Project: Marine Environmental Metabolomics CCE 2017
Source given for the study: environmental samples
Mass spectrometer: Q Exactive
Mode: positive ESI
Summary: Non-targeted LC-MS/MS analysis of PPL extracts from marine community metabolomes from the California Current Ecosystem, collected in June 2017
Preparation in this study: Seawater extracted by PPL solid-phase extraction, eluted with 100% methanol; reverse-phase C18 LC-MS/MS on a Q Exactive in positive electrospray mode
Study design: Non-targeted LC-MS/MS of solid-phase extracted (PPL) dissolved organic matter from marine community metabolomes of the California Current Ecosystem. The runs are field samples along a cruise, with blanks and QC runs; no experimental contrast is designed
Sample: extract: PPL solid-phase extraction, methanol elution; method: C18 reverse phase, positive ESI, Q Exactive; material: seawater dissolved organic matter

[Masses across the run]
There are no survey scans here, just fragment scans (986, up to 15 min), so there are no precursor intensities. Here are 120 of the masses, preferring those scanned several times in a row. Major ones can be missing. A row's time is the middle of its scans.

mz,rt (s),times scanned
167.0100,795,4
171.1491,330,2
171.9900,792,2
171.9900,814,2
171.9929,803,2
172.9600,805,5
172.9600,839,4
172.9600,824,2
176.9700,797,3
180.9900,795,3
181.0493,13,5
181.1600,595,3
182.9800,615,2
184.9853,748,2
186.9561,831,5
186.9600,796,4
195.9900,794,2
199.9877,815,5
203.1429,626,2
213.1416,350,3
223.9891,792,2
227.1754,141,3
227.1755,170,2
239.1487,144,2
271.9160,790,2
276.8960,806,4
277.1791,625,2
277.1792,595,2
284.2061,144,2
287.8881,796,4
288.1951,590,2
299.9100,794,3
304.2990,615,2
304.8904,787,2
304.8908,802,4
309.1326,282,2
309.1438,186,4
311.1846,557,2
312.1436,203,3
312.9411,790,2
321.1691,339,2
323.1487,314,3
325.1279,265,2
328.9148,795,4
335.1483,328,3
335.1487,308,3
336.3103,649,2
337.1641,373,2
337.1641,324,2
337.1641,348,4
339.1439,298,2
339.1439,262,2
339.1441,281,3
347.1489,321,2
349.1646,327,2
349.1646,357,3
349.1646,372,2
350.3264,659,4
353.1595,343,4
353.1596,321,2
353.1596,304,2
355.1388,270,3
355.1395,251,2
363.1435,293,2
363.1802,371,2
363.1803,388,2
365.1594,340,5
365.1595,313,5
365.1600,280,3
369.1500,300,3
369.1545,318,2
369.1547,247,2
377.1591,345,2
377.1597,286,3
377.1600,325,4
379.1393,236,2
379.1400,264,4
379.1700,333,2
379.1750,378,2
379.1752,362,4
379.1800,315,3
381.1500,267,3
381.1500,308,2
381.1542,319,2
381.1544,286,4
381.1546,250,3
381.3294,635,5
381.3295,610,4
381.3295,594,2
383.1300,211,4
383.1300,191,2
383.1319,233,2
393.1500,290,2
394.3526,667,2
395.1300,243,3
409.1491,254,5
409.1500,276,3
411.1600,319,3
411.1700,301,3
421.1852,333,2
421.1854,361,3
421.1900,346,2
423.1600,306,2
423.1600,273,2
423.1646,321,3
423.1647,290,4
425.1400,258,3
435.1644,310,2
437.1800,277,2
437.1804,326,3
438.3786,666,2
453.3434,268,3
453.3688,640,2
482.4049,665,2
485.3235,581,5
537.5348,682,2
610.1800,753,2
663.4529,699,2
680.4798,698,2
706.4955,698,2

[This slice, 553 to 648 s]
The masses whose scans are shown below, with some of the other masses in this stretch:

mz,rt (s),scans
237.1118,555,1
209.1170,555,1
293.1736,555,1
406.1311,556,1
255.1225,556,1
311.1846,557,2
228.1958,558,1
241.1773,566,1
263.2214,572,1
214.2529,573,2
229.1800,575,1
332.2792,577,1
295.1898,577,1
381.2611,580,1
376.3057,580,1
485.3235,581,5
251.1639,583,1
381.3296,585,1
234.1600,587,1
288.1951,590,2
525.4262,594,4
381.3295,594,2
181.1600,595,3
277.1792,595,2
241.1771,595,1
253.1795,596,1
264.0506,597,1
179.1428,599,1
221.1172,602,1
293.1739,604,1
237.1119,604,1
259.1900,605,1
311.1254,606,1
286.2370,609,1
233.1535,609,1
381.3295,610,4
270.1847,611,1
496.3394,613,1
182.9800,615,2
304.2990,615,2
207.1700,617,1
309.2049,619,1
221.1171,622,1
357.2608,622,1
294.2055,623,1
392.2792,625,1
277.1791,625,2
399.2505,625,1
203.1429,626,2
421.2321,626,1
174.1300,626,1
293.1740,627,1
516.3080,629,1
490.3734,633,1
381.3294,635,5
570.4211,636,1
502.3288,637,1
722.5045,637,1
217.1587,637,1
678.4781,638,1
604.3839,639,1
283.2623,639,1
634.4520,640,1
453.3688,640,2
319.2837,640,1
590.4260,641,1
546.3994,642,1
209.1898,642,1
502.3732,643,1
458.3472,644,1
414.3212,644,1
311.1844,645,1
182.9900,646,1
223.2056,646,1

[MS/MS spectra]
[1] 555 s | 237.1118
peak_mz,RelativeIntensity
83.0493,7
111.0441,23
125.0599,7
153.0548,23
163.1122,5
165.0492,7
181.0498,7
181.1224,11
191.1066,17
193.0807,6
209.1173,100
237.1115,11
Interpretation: The ion is C13H17O4+. Estimated probability 0.99.
Annotated peaks:
  83.0493 = C5H7O+
  111.0441 = C6H7O2+
  125.0599 = C7H9O2+
  153.0548 = C8H9O3+ (loss of C5H8O)
  163.1122 = C11H15O+ (loss of C2H2O3)
  181.0498 = C9H9O4+ (loss of C4H8)
  181.1224 = C11H17O2+ (loss of C2O2)
  191.1066 = C12H15O2+ (loss of CH2O2)
  209.1173 = C12H17O3+ (loss of CO)
  237.1115 = C13H17O4+ (precursor)

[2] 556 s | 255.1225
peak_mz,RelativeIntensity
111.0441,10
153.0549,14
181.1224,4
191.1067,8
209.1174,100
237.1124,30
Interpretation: Ion C13H19O5+, likely [M+H]+ of C13H18O5; structure open. Estimated probability 0.96.
Ranked candidates for C13H18O5 [M+H]+:
  0.26 CC(=O)C(CC(=O)O)C1=C(O)CC(C)(C)CC1=O
  0.22 CC1(C)CC(=O)C(=C(O)CCCC(=O)O)C(=O)C1
  0.09 CC1(C)CC2(C)CC(=O)C1C(C(=O)O)C2C(=O)O
  0.43 none of these
Annotated peaks:
  111.0441 = C6H7O2+
  153.0549 = C8H9O3+
  181.1224 = C11H17O2+ (loss of C2H2O3)
  191.1067 = C12H15O2+ (loss of CH2O2 + H2O)
  209.1174 = C12H17O3+ (loss of CH2O2)
  237.1124 = C13H17O4+ (loss of H2O)

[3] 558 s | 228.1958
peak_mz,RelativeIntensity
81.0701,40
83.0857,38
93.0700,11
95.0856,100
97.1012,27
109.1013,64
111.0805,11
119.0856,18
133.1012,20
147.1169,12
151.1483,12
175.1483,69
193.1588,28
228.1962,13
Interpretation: The ion is C13H26NO2+. Estimated probability 1.00.
Annotated peaks:
  81.0701 = C6H9+
  83.0857 = C6H11+
  93.0700 = C7H9+
  95.0856 = C7H11+
  97.1012 = C7H13+
  109.1013 = C8H13+
  111.0805 = C7H11O+
  119.0856 = C9H11+
  133.1012 = C10H13+
  147.1169 = C11H15+
  151.1483 = C11H19+ (loss of C2H7NO2)
  175.1483 = C13H19+ (loss of 2 H2O + NH3)
  193.1588 = C13H21O+ (loss of H2O + NH3)
  228.1962 = C13H26NO2+ (precursor)

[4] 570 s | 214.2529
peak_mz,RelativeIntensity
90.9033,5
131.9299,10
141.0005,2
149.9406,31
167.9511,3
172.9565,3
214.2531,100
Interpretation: Best ion formula, uncertain: C14H32N+.

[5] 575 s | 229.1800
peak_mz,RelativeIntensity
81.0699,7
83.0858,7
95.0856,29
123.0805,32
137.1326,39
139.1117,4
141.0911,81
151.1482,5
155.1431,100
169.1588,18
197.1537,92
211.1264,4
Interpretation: Ion C13H25O3+, likely [M+H]+ of C13H24O3; structure open. Estimated probability 0.99.
Annotated peaks:
  81.0699 = C6H9+
  83.0858 = C6H11+
  95.0856 = C7H11+
  123.0805 = C8H11O+
  137.1326 = C10H17+ (loss of C3H8O3)
  139.1117 = C9H15O+ (loss of C4H10O2)
  141.0911 = C8H13O2+ (loss of C5H12O)
  151.1482 = C11H19+ (loss of C2H6O3)
  155.1431 = C10H19O+ (loss of C3H6O2)
  169.1588 = C11H21O+ (loss of C2H4O2)
  197.1537 = C12H21O2+ (loss of CH4O)

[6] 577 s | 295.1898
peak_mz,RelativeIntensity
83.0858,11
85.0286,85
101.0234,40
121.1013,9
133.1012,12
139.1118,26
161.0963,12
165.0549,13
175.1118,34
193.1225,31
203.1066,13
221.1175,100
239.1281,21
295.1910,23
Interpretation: Ion C17H27O4+, likely [M+H]+ of C17H26O4; structure open. Estimated probability 0.87.
Annotated peaks:
  83.0858 = C6H11+
  85.0286 = C4H5O2+
  101.0234 = C4H5O3+
  121.1013 = C9H13+
  133.1012 = C10H13+
  139.1118 = C9H15O+
  161.0963 = C11H13O+
  165.0549 = C9H9O3+
  175.1118 = C12H15O+
  193.1225 = C12H17O2+
  221.1175 = C13H17O3+ (loss of C4H10O)
  239.1281 = C13H19O4+ (loss of C4H8)
  295.1910 = C17H27O4+ (precursor)

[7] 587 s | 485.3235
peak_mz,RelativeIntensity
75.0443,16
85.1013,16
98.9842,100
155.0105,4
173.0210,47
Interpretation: A weak lead: LPG O-17:0, C23H49O8P, [M+H]+. Estimated probability 0.62.
Annotated peaks:
  75.0443 = C3H7O2+
  85.1013 = C6H13+
  98.9842 = H4O4P+
  155.0105 = C3H8O5P+
  173.0210 = C3H10O6P+

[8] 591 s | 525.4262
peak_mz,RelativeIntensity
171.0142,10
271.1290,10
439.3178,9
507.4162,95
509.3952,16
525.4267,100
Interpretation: Ion C30H57N2O5+; neutral C30H56N2O5, RDBE 4; structure open.
Annotated peaks:
  271.1290 = C12H19N2O5+
  439.3178 = C24H43N2O5+ (loss of C6H14)
  507.4162 = C30H55N2O4+ (loss of H2O)
  509.3952 = C29H53N2O5+ (loss of CH4)
  525.4267 = C30H57N2O5+ (precursor)

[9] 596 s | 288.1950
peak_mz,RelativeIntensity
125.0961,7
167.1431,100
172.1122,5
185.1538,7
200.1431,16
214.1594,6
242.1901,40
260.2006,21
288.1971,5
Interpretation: The ion is C18H26NO2+. Estimated probability 0.99.
Annotated peaks:
  125.0961 = C8H13O+
  167.1431 = C11H19O+
  172.1122 = C12H14N+
  185.1538 = C11H21O2+
  200.1431 = C14H18N+ (loss of C4H8O2)
  214.1594 = C15H20N+ (loss of C3H6O2)
  242.1901 = C17H24N+ (loss of CH2O2)
  260.2006 = C17H26NO+ (loss of CO)
  288.1971 = C18H26NO2+ (precursor)

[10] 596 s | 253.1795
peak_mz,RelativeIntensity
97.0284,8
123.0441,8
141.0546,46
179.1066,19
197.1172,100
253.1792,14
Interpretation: Ion C15H25O3+, likely [M+H]+ of C15H24O3; structure open. Estimated probability 0.94.
Ranked candidates for C15H24O3 [M+H]+:
  0.09 5,7-ditert-butyl-8-oxabicyclo[3.2.1]octane-3,6-dione, CC(C)(C)C1C(=O)C2(C(C)(C)C)CC(=O)CC1O2
  0.04 CC(C)(C)CC(=O)C=CC=CC(=O)OC(C)(C)C (in silico)
  0.87 none of these
Annotated peaks:
  97.0284 = C5H5O2+
  123.0441 = C7H7O2+
  141.0546 = C7H9O3+
  179.1066 = C11H15O2+ (loss of C4H10O)
  197.1172 = C11H17O3+ (loss of C4H8)
  253.1792 = C15H25O3+ (precursor)

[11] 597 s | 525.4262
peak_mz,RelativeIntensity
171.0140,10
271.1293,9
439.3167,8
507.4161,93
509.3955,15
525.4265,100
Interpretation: Level 4: C30H56N2O5 | [M+H]+.
Annotated peaks:
  271.1293 = C12H19N2O5+
  439.3167 = C24H43N2O5+ (loss of C6H14)
  507.4161 = C30H55N2O4+ (loss of H2O)
  509.3955 = C29H53N2O5+ (loss of CH4)
  525.4265 = C30H57N2O5+ (precursor)

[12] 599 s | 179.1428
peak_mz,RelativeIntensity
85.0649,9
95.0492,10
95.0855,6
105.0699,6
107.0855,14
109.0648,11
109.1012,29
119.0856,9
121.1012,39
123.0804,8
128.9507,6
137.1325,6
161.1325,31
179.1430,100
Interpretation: Ion C12H19O+, likely [M+H]+ of C12H18O; structure open. Estimated probability 0.72.
Annotated peaks:
  85.0649 = C5H9O+ (loss of C7H10)
  95.0492 = C6H7O+ (loss of C6H12)
  95.0855 = C7H11+ (loss of C5H8O)
  105.0699 = C8H9+ (loss of C4H10O)
  107.0855 = C8H11+ (loss of C4H8O)
  109.0648 = C7H9O+ (loss of C5H10)
  109.1012 = C8H13+ (loss of C4H6O)
  119.0856 = C9H11+ (loss of C3H8O)
  121.1012 = C9H13+ (loss of C3H6O)
  123.0804 = C8H11O+ (loss of C4H8)
  137.1325 = C10H17+ (loss of C2H2O)
  161.1325 = C12H17+ (loss of H2O)
  179.1430 = C12H19O+ (precursor)

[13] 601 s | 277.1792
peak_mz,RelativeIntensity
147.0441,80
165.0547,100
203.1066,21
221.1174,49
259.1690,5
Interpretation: The ion is C17H25O3+. Estimated probability 1.00.
Annotated peaks:
  147.0441 = C9H7O2+
  165.0547 = C9H9O3+
  203.1066 = C13H15O2+ (loss of C4H10O)
  221.1174 = C13H17O3+ (loss of C4H8)
  259.1690 = C17H23O2+ (loss of H2O)

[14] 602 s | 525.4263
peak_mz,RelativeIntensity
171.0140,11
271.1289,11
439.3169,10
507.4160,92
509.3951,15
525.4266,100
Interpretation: Best formula C30H56N2O5 as [M+H]+; not identified further.
Annotated peaks:
  271.1289 = C12H19N2O5+
  439.3169 = C24H43N2O5+ (loss of C6H14)
  507.4160 = C30H55N2O4+ (loss of H2O)
  509.3951 = C29H53N2O5+ (loss of CH4)
  525.4266 = C30H57N2O5+ (precursor)

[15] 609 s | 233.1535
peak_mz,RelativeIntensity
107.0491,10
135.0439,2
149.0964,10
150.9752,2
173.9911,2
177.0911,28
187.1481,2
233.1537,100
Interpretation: The ion is C15H21O2+. Estimated probability 1.00.
Annotated peaks:
  107.0491 = C7H7O+
  135.0439 = C8H7O2+ (loss of C7H14)
  149.0964 = C10H13O+ (loss of C5H8O)
  177.0911 = C11H13O2+ (loss of C4H8)
  187.1481 = C14H19+ (loss of CH2O2)
  233.1537 = C15H21O2+ (precursor)

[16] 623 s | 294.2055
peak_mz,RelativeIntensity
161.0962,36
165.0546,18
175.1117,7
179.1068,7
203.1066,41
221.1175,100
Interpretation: The ion is C17H28NO3+. Estimated probability 1.00. Class: Benzene and substituted derivatives.
Annotated peaks:
  161.0962 = C11H13O+
  165.0546 = C9H9O3+
  175.1117 = C12H15O+
  179.1068 = C11H15O2+
  221.1175 = C13H17O3+ (loss of C4H11N)

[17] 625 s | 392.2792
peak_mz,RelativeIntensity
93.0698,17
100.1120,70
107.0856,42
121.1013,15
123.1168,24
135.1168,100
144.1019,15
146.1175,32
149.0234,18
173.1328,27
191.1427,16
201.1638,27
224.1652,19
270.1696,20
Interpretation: The ion is C23H38NO4+. Estimated probability 0.99.
Annotated peaks:
  93.0698 = C7H9+
  100.1120 = C6H14N+
  107.0856 = C8H11+
  121.1013 = C9H13+
  123.1168 = C9H15+
  135.1168 = C10H15+
  144.1019 = C7H14NO2+
  146.1175 = C7H16NO2+
  149.0234 = C8H5O3+
  173.1328 = C13H17+
  191.1427 = C13H19O+
  201.1638 = C15H21+
  224.1652 = C13H22NO2+
  270.1696 = C14H24NO4+

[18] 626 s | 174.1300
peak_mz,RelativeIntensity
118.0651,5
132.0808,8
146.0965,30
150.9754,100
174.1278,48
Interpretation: Best ion formula, uncertain: C9H20NS+. The call may need more than this one scan. Much of the strong signal is not assigned to this ion.

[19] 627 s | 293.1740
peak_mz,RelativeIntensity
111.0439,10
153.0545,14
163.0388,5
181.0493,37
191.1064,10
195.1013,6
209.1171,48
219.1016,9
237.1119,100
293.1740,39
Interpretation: Ion C17H25O4+, likely [M+H]+ of C17H24O4; structure open. Estimated probability 0.84.
Annotated peaks:
  111.0439 = C6H7O2+
  153.0545 = C8H9O3+
  163.0388 = C9H7O3+
  181.0493 = C9H9O4+
  191.1064 = C12H15O2+
  195.1013 = C11H15O3+ (loss of C6H10O)
  209.1171 = C12H17O3+ (loss of C5H8O)
  219.1016 = C13H15O3+ (loss of C4H10O)
  237.1119 = C13H17O4+ (loss of C4H8)
  293.1740 = C17H25O4+ (precursor)

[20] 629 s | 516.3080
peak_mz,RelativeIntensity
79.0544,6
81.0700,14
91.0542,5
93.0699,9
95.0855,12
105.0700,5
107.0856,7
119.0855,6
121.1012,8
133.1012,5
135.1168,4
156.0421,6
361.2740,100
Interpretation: Best ion formula, uncertain: C26H47NO7P+. Estimated probability 0.51.
Annotated peaks:
  79.0544 = C6H7+
  81.0700 = C6H9+
  91.0542 = C7H7+
  93.0699 = C7H9+
  95.0855 = C7H11+
  105.0700 = C8H9+
  107.0856 = C8H11+
  119.0855 = C9H11+
  121.1012 = C9H13+
  133.1012 = C10H13+
  135.1168 = C10H15+
  156.0421 = C3H11NO4P+
  361.2740 = C23H37O3+

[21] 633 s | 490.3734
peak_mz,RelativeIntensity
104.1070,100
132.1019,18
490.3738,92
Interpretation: [M+H]+ of C26H51NO7; probably LDGCC 16:0, CCCCCCCCCCCCCCCC(=O)OCC(O)COC(OCC[N+](C)(C)C)C(=O)[O-] or a near isomer. Estimated probability 0.84.
Annotated peaks:
  104.1070 = C5H14NO+
  132.1019 = C6H14NO2+
  490.3738 = C26H52NO7+ (precursor)

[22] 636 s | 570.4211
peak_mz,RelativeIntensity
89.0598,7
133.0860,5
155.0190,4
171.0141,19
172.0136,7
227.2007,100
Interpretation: [M+NH4]+ of C28H56O10; probably CCCCCCCCCCCC(=O)OCCOCCOCCOCCOCCOCCOCCOCCO or a near isomer. Estimated probability 0.73.
Annotated peaks:
  89.0598 = C4H9O2+
  133.0860 = C6H13O3+
  227.2007 = C14H27O2+

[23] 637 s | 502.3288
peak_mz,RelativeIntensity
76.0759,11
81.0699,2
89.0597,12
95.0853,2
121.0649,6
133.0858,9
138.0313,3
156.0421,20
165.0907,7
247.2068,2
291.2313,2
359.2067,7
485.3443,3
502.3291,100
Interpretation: Best ion formula, uncertain: C26H49NO6P+. Estimated probability 0.67.
Annotated peaks:
  76.0759 = C3H10NO+
  81.0699 = C6H9+
  95.0853 = C7H11+
  121.0649 = C8H9O+
  138.0313 = C3H9NO3P+
  156.0421 = C3H11NO4P+
  165.0907 = C10H13O2+
  247.2068 = C17H27O+
  291.2313 = C19H31O2+
  502.3291 = C26H49NO6P+ (precursor)

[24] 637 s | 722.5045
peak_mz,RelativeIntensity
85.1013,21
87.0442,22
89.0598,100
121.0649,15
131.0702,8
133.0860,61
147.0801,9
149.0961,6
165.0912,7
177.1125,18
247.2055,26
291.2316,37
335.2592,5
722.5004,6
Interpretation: Tentatively CCCCCCCCCc1ccc(OCCOCCOCCOCCOCCOCCOCCOCCOCCOCCOCCO)cc1 or a related isomer (C37H68O12, [M+NH4]+). Estimated probability 0.52. Class: Phenol ethers.
Ranked candidates for C37H68O12 [M+NH4]+:
  0.37 CCCCCCCCCc1ccc(OCCOCCOCCOCCOCCOCCOCCOCCOCCOCCOCCO)cc1
  0.11 CCCCCCC(C)(C)c1ccc(OCCOCCOCCOCCOCCOCCOCCOCCOCCOCCOCCO)cc1
  0.06 CCC(C)CCC(CC)c1ccc(OCCOCCOCCOCCOCCOCCOCCOCCOCCOCCOCCO)cc1
  0.46 none of these
Annotated peaks:
  85.1013 = C6H13+
  87.0442 = C4H7O2+
  89.0598 = C4H9O2+
  121.0649 = C8H9O+
  131.0702 = C6H11O3+
  133.0860 = C6H13O3+
  147.0801 = C10H11O+
  149.0961 = C10H13O+
  165.0912 = C10H13O2+
  177.1125 = C8H17O4+
  247.2055 = C17H27O+
  291.2316 = C19H31O2+
  335.2592 = C21H35O3+
  722.5004 = C37H72NO12+ (precursor)

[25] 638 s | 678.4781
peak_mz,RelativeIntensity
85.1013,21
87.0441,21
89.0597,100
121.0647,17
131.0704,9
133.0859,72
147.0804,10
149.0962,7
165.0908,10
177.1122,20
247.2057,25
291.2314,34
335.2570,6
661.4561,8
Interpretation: Tentatively CCCCCCCCCc1ccc(OCCOCCOCCOCCOCCOCCOCCOCCOCCOCCO)cc1 or a related isomer (C35H64O11, [M+NH4]+). Estimated probability 0.52. Class: Phenol ethers.
Ranked candidates for C35H64O11 [M+NH4]+:
  0.18 CCCCCCCCCc1ccc(OCCOCCOCCOCCOCCOCCOCCOCCOCCOCCO)cc1
  0.14 CCCCCCC(C)(C)c1ccc(OCCOCCOCCOCCOCCOCCOCCOCCOCCOCCO)cc1
  0.06 CC(C)CC(C)CC(C)c1ccc(OCCOCCOCCOCCOCCOCCOCCOCCOCCOCCO)cc1
  0.62 none of these
Annotated peaks:
  85.1013 = C6H13+
  87.0441 = C4H7O2+
  89.0597 = C4H9O2+
  121.0647 = C8H9O+
  131.0704 = C6H11O3+
  133.0859 = C6H13O3+
  147.0804 = C10H11O+
  149.0962 = C10H13O+
  165.0908 = C10H13O2+
  177.1122 = C8H17O4+
  247.2057 = C17H27O+
  291.2314 = C19H31O2+
  335.2570 = C21H35O3+
  661.4561 = C35H65O11+ (loss of NH3)

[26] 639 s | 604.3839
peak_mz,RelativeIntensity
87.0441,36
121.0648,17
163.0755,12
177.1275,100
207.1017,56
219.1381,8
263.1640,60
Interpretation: [M+NH4]+ of C34H50O8, probably Cc1cc(CCC(=O)OCCOCCOCCOC(=O)CCc2cc(C)c(O)c(C(C)(C)C)c2)cc(C(C)(C)C)c1O. Estimated probability 0.85.
Ranked candidates for C34H50O8 [M+NH4]+:
  0.85 Cc1cc(CCC(=O)OCCOCCOCCOC(=O)CCc2cc(C)c(O)c(C(C)(C)C)c2)cc(C(C)(C)C)c1O
  0.15 none of these
Annotated peaks:
  87.0441 = C4H7O2+
  121.0648 = C8H9O+
  163.0755 = C10H11O2+
  177.1275 = C12H17O+ from *Cc1cc(C)c(O)c(C(C)(C)C)c1
  207.1017 = C12H15O3+
  219.1381 = C14H19O2+ from *C(=O)CCc1cc(C)c(O)c(C(C)(C)C)c1
  263.1640 = C16H23O3+ from *CCOC(=O)CCc1cc(C)c(O)c(C(C)(C)C)c1

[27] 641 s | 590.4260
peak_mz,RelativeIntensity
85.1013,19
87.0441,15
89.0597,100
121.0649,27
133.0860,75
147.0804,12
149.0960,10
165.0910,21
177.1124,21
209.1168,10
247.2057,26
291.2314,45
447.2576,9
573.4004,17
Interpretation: Tentatively CCCCCCCCCc1ccc(OCCOCCOCCOCCOCCOCCOCCOCCO)cc1 or a related isomer (C31H56O9, [M+NH4]+). Estimated probability 0.52.
Ranked candidates for C31H56O9 [M+NH4]+:
  0.30 CCCCCCCCCc1ccc(OCCOCCOCCOCCOCCOCCOCCOCCO)cc1
  0.20 CCCCCCC(C)(C)c1ccc(OCCOCCOCCOCCOCCOCCOCCOCCO)cc1
  0.50 none of these
Annotated peaks:
  85.1013 = C6H13+
  87.0441 = C4H7O2+
  121.0649 = C8H9O+
  147.0804 = C10H11O+
  149.0960 = C10H13O+
  165.0910 = C10H13O2+
  209.1168 = C12H17O3+
  247.2057 = C17H27O+
  291.2314 = C19H31O2+
  447.2576 = C22H39O9+
  573.4004 = C31H57O9+ (loss of NH3)

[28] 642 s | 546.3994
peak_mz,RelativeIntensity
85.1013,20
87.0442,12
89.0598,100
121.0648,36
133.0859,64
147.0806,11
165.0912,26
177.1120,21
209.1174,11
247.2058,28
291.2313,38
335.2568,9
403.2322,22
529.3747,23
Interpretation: Tentatively CCCCCCCCCc1ccc(OCCOCCOCCOCCOCCOCCOCCO)cc1 or a related isomer (C29H52O8, [M+NH4]+). Estimated probability 0.52.
Ranked candidates for C29H52O8 [M+NH4]+:
  0.22 CCCCCCCCCc1ccc(OCCOCCOCCOCCOCCOCCOCCO)cc1
  0.18 CCCCCCC(C)(C)c1ccc(OCCOCCOCCOCCOCCOCCOCCO)cc1
  0.60 none of these
Annotated peaks:
  85.1013 = C6H13+
  87.0442 = C4H7O2+
  121.0648 = C8H9O+
  147.0806 = C10H11O+
  165.0912 = C10H13O2+
  209.1174 = C12H17O3+
  247.2058 = C17H27O+
  291.2313 = C19H31O2+
  403.2322 = C20H35O8+
  529.3747 = C29H53O8+ (loss of NH3)

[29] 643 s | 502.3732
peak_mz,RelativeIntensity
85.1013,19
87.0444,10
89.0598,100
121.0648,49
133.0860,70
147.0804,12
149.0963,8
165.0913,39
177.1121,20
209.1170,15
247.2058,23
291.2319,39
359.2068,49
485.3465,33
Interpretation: Ion C27H52NO7+, likely [M+NH4]+ of C27H48O7; structure open. Estimated probability 1.00. Class: Benzene and substituted derivatives.
Ranked candidates for C27H48O7 [M+NH4]+:
  0.21 CCCCCCC(C)(C)c1ccc(OCCOCCOCCOCCOCCOCCO)cc1
  0.14 CCCCCCCCCc1ccc(OCCOCCOCCOCCOCCOCCO)cc1
  0.65 none of these
Annotated peaks:
  85.1013 = C6H13+
  87.0444 = C4H7O2+
  121.0648 = C8H9O+
  147.0804 = C10H11O+
  149.0963 = C10H13O+
  165.0913 = C10H13O2+
  209.1170 = C12H17O3+
  247.2058 = C17H27O+
  359.2068 = C18H31O7+
  485.3465 = C27H49O7+ (loss of NH3)

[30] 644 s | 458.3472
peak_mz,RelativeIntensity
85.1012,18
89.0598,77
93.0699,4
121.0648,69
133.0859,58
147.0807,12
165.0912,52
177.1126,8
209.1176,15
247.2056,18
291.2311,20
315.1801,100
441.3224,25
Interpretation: Ion C25H48NO6+, likely [M+NH4]+ of C25H44O6; structure open. Estimated probability 1.00. Class: Benzene and substituted derivatives.
Ranked candidates for C25H44O6 [M+NH4]+:
  0.28 CCCCCCC(C)(C)c1ccc(OCCOCCOCCOCCOCCO)cc1
  0.14 CCCCCCCCCc1ccc(OCCOCCOCCOCCOCCO)cc1
  0.58 none of these
Annotated peaks:
  85.1012 = C6H13+
  93.0699 = C7H9+
  121.0648 = C8H9O+
  147.0807 = C10H11O+
  165.0912 = C10H13O2+
  209.1176 = C12H17O3+
  247.2056 = C17H27O+
  315.1801 = C16H27O6+
  441.3224 = C25H45O6+ (loss of NH3)

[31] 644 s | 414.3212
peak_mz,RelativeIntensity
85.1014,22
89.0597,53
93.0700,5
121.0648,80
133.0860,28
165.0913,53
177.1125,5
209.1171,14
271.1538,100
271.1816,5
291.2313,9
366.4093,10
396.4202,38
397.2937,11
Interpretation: Ion C23H44NO5+, likely [M+NH4]+ of C23H40O5; structure open. Estimated probability 0.98.
Annotated peaks:
  85.1014 = C6H13+
  93.0700 = C7H9+
  121.0648 = C8H9O+
  165.0913 = C10H13O2+
  209.1171 = C12H17O3+
  271.1538 = C14H23O5+
  397.2937 = C23H41O5+ (loss of NH3)

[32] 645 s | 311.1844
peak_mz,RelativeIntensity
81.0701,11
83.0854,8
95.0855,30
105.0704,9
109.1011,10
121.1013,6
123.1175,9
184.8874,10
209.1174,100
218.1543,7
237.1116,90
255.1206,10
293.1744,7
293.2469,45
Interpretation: Ion C17H27O5+, likely [M+H]+ of C17H26O5; structure open. Estimated probability 0.87.
Annotated peaks:
  81.0701 = C6H9+
  83.0854 = C6H11+
  95.0855 = C7H11+
  105.0704 = C8H9+
  109.1011 = C8H13+
  121.1013 = C9H13+
  123.1175 = C9H15+
  209.1174 = C12H17O3+
  237.1116 = C13H17O4+ (loss of C4H10O)
  293.1744 = C17H25O4+ (loss of H2O)

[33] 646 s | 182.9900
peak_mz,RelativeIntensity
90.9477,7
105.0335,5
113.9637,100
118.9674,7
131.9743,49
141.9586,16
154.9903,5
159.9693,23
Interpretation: Likely inorganic or metal-containing ion. Estimated probability 0.80.

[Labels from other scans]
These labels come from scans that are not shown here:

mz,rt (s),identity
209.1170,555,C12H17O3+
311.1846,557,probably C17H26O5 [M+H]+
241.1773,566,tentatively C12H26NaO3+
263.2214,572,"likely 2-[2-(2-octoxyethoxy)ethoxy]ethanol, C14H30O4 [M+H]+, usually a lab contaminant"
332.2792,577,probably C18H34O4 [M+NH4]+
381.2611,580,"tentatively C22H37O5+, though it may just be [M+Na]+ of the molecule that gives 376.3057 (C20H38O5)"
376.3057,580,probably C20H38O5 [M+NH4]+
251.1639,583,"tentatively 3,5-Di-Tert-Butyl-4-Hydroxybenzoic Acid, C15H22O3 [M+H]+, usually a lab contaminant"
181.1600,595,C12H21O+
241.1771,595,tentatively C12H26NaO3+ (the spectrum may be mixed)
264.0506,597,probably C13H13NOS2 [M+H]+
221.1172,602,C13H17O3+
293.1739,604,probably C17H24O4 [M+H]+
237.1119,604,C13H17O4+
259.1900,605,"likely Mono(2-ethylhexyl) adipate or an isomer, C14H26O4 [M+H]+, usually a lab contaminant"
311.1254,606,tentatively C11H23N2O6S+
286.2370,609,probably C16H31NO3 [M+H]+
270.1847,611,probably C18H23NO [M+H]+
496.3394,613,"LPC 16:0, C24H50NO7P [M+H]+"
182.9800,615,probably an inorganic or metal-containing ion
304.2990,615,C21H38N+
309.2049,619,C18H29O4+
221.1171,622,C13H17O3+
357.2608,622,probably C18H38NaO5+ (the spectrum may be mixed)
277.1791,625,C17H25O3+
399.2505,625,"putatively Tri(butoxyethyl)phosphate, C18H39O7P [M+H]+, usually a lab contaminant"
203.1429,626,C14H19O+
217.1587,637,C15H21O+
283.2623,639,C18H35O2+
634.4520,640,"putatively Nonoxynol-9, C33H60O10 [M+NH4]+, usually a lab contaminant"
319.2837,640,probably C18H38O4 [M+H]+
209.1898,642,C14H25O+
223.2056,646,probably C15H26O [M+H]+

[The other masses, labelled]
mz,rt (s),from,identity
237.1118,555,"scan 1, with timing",probably [M+H-H2O]+ of the molecule that gives 255.1225 (C13H18O5)
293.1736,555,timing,probably [M+H-H2O]+ of the molecule that gives 311.1846 (C17H26O5)
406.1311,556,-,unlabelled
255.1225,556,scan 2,probably C13H18O5 [M+H]+
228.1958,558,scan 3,C13H26NO2+
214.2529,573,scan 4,tentatively C14H32N+
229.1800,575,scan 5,probably C13H24O3 [M+H]+
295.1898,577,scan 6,probably C17H26O4 [M+H]+
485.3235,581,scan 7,"tentatively LPG O-17:0, C23H49O8P [M+H]+"
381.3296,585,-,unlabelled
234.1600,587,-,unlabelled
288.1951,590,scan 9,C18H26NO2+
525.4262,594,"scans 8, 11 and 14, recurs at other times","probably C30H56N2O5 [M+H]+ (perhaps background, or a peak's tail)"
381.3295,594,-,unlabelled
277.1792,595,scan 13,C17H25O3+
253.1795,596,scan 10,probably C15H24O3 [M+H]+
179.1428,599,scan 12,probably C12H18O [M+H]+
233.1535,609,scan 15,C15H21O2+
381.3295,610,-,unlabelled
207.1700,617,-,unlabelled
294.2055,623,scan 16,C17H28NO3+
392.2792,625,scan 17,C23H38NO4+
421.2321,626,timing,"probably [M+Na]+ of the molecule that gives 399.2505 (putatively Tri(butoxyethyl)phosphate), usually a lab contaminant"
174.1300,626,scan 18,tentatively C9H20NS+ (the spectrum may be mixed)
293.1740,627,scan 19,probably C17H24O4 [M+H]+
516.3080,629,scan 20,tentatively C26H47NO7P+
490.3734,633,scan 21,"likely LDGCC 16:0 or an isomer, C26H51NO7 [M+H]+"
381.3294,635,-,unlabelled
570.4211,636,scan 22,"likely CCCCCCCCCCCC(=O)OCCOCCOCCOCCOCCOCCOCCOCCO or an isomer, C28H56O10 [M+NH4]+, usually a lab contaminant"
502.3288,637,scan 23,tentatively C26H49NO6P+
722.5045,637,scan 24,"tentatively CCCCCCCCCc1ccc(OCCOCCOCCOCCOCCOCCOCCOCCOCCOCCOCCO)cc1 or an isomer, C37H68O12 [M+NH4]+, usually a lab contaminant"
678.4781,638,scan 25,"tentatively CCCCCCCCCc1ccc(OCCOCCOCCOCCOCCOCCOCCOCCOCCOCCO)cc1 or an isomer, C35H64O11 [M+NH4]+, usually a lab contaminant"
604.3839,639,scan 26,"likely Cc1cc(CCC(=O)OCCOCCOCCOC(=O)CCc2cc(C)c(O)c(C(C)(C)C)c2)cc(C(C)(C)C)c1O, C34H50O8 [M+NH4]+, usually a lab contaminant"
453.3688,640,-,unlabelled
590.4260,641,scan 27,"tentatively CCCCCCCCCc1ccc(OCCOCCOCCOCCOCCOCCOCCOCCO)cc1 or an isomer, C31H56O9 [M+NH4]+, usually a lab contaminant"
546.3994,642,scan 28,"tentatively CCCCCCCCCc1ccc(OCCOCCOCCOCCOCCOCCOCCO)cc1 or an isomer, C29H52O8 [M+NH4]+, usually a lab contaminant"
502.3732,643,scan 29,"probably C27H48O7 [M+NH4]+, in a PEG-type series, so probably a contaminant"
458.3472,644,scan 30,"probably C25H44O6 [M+NH4]+, in a PEG-type series, so probably a contaminant"
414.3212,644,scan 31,"probably C23H40O5 [M+NH4]+, in a PEG-type series, so probably a contaminant"
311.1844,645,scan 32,probably C17H26O5 [M+H]+
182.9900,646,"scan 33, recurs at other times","probably an inorganic or metal-containing ion (perhaps background, or a peak's tail)"

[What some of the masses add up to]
- At 556 s, 2 masses probably come from one molecule, C13H18O5: 255.1225 [M+H]+ and 237.1118 [M+H-H2O]+.
- At 557 s, 2 masses probably come from one molecule, C17H26O5: 311.1846 [M+H]+ and 293.1736 [M+H-H2O]+.
- At 625 s, 2 masses probably come from one molecule, putatively Tri(butoxyethyl)phosphate (C18H39O7P), usually a lab contaminant: 399.2505 [M+H]+ and 421.2321 [M+Na]+.